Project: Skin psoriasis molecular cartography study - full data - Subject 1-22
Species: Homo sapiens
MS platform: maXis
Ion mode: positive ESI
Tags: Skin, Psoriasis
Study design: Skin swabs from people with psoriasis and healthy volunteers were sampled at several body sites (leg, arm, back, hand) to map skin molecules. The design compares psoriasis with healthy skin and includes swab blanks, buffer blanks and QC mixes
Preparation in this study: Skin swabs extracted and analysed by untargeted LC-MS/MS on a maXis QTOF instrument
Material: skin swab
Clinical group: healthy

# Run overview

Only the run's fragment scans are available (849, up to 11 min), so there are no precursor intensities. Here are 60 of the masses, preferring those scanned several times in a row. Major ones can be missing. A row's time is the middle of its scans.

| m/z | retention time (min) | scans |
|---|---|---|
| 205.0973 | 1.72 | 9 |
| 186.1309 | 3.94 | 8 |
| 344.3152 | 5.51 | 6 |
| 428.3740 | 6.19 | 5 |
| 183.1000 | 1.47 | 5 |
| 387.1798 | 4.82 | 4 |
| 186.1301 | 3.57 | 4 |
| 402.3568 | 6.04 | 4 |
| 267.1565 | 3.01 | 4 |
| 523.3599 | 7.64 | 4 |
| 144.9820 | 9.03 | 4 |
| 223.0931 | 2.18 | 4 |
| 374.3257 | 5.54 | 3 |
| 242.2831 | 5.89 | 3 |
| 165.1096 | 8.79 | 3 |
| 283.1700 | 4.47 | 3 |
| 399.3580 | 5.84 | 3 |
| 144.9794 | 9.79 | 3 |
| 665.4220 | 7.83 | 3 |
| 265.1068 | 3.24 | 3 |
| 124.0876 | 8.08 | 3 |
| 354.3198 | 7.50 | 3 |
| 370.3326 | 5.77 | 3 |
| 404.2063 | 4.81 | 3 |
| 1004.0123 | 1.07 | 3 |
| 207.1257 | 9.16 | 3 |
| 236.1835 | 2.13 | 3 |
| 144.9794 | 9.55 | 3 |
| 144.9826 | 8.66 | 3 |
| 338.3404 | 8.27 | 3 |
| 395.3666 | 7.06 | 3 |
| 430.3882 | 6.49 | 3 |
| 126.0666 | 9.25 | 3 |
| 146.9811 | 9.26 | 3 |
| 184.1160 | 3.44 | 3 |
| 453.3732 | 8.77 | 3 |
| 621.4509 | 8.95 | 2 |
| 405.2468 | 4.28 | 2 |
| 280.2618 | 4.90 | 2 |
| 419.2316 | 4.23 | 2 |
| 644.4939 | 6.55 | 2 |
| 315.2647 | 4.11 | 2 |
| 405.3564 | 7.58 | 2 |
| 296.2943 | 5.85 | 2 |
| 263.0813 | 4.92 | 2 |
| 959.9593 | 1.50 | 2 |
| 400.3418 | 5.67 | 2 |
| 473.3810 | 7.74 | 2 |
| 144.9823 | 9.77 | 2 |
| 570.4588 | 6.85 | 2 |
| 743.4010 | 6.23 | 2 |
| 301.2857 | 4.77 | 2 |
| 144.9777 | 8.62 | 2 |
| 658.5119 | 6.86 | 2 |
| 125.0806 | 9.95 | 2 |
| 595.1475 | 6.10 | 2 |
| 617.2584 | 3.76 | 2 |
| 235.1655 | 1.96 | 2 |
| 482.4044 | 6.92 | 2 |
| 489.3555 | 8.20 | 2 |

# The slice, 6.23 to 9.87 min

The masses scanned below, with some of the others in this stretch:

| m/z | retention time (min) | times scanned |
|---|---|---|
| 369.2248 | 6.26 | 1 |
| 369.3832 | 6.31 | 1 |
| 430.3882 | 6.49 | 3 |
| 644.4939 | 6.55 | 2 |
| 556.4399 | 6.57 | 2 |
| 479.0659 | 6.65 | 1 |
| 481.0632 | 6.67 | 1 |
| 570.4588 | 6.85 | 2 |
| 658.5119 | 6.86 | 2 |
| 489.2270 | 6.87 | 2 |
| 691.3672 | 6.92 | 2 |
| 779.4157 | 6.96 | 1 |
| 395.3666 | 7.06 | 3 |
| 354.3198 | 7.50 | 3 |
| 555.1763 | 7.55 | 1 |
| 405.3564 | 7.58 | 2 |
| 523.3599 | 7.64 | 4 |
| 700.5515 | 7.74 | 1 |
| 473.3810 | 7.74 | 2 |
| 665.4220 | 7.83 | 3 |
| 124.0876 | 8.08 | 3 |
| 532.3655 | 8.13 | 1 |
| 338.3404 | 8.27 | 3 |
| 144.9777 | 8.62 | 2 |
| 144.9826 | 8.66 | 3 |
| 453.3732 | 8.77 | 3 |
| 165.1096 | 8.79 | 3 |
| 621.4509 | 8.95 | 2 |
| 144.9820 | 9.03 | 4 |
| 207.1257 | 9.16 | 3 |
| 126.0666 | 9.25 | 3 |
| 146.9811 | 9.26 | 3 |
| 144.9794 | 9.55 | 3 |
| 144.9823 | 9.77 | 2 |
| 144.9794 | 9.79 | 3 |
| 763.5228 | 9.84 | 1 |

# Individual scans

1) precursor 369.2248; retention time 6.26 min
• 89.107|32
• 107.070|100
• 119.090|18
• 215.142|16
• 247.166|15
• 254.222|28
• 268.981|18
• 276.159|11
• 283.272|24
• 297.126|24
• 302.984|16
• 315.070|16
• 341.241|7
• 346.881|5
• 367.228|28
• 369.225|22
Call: Small ions: 107.070 C4H11O3+, 89.107 C4H13N2+. Formula: undetermined. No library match.

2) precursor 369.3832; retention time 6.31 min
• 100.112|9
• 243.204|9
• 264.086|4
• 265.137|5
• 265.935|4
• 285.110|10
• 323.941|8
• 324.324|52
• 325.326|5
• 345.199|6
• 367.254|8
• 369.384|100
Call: Ion C23H49N2O+, likely [M+H]+ of C23H48N2O; structure open.
Structure candidates for C23H48N2O [M+H]+, most likely first:
Stearamidopropyl dimethylamine, CCCCCCCCCCCCCCCCCC(=O)NCCCN(C)C 0.49
N-[3-(dimethylamino)propyl]-16-methylheptadecanamide, CC(C)CCCCCCCCCCCCCCC(=O)NCCCN(C)C 0.21
N-[1-(dimethylamino)propan-2-yl]octadecanamide, CCCCCCCCCCCCCCCCCC(=O)NC(C)CN(C)C 0.05
something else 0.25
Annotated peaks:
m/z 369.384 precursor
m/z 324.324 C21H42NO+
m/z 100.112 C6H14N+

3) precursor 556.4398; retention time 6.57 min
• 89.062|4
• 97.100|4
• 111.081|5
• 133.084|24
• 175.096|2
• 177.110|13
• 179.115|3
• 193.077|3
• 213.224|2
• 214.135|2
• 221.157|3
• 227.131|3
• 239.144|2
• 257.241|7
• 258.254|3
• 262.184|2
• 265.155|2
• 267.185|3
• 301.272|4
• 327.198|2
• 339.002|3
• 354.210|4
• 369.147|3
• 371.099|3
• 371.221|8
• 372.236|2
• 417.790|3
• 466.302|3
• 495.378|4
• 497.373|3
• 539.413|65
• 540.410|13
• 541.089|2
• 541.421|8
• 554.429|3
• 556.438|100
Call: Ion C28H62NO9+, likely [M+NH4]+ of C28H58O9; structure open. Likely class: Organooxygen compounds.
Structure candidates for C28H58O9 [M+NH4]+, most likely first:
Octaethylene glycol monododecyl ether, CCCCCCCCCCCCOCCOCCOCCOCCOCCOCCOCCOCCO 0.46
something else 0.54
Annotated peaks:
m/z 556.438 precursor
m/z 540.410 C27H58NO9+
m/z 539.413 C28H59O9+
m/z 301.272 C18H37O3+
m/z 111.081 C7H11O+
m/z 97.100 C7H13+

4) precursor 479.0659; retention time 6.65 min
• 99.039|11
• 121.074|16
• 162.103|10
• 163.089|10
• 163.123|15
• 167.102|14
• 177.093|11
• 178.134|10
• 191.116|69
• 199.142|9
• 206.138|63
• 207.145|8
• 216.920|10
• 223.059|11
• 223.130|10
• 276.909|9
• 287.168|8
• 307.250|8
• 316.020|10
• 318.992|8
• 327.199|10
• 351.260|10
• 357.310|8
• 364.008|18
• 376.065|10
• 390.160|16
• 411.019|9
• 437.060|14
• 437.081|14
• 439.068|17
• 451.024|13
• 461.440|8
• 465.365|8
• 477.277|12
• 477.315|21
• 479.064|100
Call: Likely CCN(CC)c1ccc(N=Nc2c(Br)cc([N+](=O)[O-])cc2[N+](=O)[O-])c(NC(C)=O)c1 (C18H19BrN6O5, [M+H]+).

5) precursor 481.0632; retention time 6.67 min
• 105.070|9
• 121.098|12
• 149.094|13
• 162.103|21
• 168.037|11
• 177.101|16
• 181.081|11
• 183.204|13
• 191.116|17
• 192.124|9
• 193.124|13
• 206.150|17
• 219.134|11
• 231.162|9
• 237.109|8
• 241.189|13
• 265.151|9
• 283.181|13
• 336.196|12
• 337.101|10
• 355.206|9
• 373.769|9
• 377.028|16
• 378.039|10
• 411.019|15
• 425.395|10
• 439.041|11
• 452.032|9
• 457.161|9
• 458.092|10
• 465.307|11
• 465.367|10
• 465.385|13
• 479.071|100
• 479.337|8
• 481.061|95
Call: Ion formula probably C18H20BrN6O5+. What was isolated is the M+2 isotope of that ion.

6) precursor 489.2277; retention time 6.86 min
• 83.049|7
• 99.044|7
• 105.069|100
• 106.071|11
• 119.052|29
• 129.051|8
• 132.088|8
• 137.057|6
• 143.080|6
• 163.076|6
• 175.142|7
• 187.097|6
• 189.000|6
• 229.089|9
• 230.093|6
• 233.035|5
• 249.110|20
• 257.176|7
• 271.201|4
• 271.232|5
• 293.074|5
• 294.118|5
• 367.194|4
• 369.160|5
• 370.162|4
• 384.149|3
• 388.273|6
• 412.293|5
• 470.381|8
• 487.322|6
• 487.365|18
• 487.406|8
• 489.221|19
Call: The ion is C30H33O6+. Another ion of the same compound would help confirm this.
Annotated peaks:
m/z 489.221 precursor
m/z 257.176 C14H25O4+
m/z 187.097 C9H15O4+
m/z 163.076 C10H11O2+
m/z 105.069 C8H9+
m/z 99.044 C5H7O2+
m/z 83.049 C5H7O+

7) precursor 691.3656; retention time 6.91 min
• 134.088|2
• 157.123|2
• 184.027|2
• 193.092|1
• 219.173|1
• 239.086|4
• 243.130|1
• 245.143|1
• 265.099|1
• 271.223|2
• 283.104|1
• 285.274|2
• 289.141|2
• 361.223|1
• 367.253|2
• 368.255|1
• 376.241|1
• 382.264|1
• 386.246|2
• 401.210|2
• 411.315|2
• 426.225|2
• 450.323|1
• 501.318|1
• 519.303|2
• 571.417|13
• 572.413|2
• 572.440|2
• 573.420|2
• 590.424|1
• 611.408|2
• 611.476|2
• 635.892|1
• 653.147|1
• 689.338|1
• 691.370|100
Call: Precursor loses SO3 to 611.408. Small ions: 157.123 C9H17O2+. Formula: undetermined. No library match.

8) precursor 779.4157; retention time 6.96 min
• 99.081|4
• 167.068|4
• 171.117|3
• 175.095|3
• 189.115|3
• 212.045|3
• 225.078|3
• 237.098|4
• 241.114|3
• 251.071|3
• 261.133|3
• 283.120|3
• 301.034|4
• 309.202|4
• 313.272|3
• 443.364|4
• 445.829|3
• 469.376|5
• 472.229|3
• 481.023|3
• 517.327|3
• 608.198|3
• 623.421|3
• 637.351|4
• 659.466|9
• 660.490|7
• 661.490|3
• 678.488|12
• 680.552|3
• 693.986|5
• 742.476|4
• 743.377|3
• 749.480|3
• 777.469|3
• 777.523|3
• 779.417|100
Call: Small ions: 171.117 C13H15+, 99.081 C6H11O+. Formula: undetermined. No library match.

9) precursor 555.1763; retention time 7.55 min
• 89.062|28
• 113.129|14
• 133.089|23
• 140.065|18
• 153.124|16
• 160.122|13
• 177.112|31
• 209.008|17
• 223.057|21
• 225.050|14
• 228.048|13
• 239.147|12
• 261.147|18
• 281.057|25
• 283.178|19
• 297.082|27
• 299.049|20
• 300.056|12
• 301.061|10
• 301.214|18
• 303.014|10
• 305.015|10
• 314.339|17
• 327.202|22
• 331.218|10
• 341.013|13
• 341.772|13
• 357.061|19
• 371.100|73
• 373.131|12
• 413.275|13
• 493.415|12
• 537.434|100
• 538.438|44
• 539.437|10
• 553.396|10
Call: Ion formula probably C20H35N4O10S2+. This spectrum alone may not be enough to confirm it.
Annotated peaks:
m/z 357.061 C10H17N2O10S+
m/z 341.013 C9H13N2O8S2+
m/z 261.147 C16H21O3+
m/z 133.089 C9H11N+•

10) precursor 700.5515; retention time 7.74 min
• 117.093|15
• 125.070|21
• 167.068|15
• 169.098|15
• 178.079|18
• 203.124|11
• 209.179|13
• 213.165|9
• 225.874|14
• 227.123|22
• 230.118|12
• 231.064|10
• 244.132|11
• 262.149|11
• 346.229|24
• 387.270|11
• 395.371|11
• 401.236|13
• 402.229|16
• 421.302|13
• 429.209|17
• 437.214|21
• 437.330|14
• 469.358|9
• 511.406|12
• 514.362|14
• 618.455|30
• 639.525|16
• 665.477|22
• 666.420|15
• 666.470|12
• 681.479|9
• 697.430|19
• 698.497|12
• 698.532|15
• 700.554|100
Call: Ion formula probably C36H78NO11+. This scan alone may not settle the call. Much of the strong signal is not assigned to this ion.

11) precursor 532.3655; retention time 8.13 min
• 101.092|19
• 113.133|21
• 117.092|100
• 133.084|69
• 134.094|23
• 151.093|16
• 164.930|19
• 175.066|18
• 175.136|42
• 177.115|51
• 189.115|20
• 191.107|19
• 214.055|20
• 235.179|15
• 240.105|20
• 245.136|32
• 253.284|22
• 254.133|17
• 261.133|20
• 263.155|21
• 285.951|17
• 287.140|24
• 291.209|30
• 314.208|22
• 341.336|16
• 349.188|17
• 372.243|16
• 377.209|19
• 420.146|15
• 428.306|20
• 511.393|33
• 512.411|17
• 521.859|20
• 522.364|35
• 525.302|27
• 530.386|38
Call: Small ions: 117.092 C6H13O2+, 113.133 C8H17+. Formula: undetermined. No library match.

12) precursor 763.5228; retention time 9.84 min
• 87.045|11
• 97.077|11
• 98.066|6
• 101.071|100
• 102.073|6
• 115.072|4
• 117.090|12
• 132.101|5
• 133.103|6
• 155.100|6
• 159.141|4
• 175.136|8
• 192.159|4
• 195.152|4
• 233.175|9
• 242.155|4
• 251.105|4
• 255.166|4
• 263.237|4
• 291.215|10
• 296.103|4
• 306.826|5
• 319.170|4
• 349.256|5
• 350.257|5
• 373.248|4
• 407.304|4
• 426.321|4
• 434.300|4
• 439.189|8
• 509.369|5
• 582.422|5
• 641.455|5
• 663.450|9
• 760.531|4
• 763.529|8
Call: Small ions: 101.071 C4H9N2O+, 97.077 C5H9N2+, 87.045 C4H7O2+. Formula: undetermined. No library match.

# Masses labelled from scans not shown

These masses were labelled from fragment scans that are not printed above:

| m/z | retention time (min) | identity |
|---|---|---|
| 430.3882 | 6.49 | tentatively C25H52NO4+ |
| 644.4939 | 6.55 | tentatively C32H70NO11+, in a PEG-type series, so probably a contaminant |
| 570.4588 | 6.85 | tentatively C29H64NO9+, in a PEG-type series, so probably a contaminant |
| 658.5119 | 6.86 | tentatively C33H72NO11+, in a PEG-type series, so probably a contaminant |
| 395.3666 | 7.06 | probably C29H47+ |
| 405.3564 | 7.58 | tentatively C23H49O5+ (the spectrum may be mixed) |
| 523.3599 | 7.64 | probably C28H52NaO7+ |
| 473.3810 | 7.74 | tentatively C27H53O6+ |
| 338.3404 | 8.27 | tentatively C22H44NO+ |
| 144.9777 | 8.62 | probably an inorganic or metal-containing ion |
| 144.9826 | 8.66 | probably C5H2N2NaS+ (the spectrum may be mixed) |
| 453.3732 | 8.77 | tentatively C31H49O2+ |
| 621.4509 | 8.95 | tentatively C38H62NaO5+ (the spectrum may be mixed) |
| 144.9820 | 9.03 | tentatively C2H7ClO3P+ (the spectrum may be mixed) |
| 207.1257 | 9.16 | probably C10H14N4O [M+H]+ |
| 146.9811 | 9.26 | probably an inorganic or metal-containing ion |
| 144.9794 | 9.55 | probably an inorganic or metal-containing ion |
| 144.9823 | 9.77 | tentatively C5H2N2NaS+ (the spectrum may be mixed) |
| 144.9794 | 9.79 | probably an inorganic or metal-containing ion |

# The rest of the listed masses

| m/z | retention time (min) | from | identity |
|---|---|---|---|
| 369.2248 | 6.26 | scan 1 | unknown |
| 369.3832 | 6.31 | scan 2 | probably C23H48N2O [M+H]+ |
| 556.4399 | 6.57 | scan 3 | probably C28H58O9 [M+NH4]+, in a PEG-type series, so probably a contaminant |
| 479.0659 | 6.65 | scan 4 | likely CCN(CC)c1ccc(N=Nc2c(Br)cc([N+](=O)[O-])cc2[N+](=O)[O-])c(NC(C)=O)c1, C18H19BrN6O5 [M+H]+, usually a lab contaminant |
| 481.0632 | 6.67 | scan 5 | perhaps an isotope peak of C18H20BrN6O5+ |
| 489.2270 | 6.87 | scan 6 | probably C30H33O6+ |
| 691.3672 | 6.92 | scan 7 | unknown |
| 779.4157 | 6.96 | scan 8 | unknown |
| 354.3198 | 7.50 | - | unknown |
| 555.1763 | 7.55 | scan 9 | tentatively C20H35N4O10S2+ |
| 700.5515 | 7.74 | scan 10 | tentatively C36H78NO11+ (the spectrum may be mixed) |
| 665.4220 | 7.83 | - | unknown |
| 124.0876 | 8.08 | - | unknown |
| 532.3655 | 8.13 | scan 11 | unknown |
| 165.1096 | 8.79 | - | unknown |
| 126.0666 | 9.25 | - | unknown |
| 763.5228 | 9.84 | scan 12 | unknown |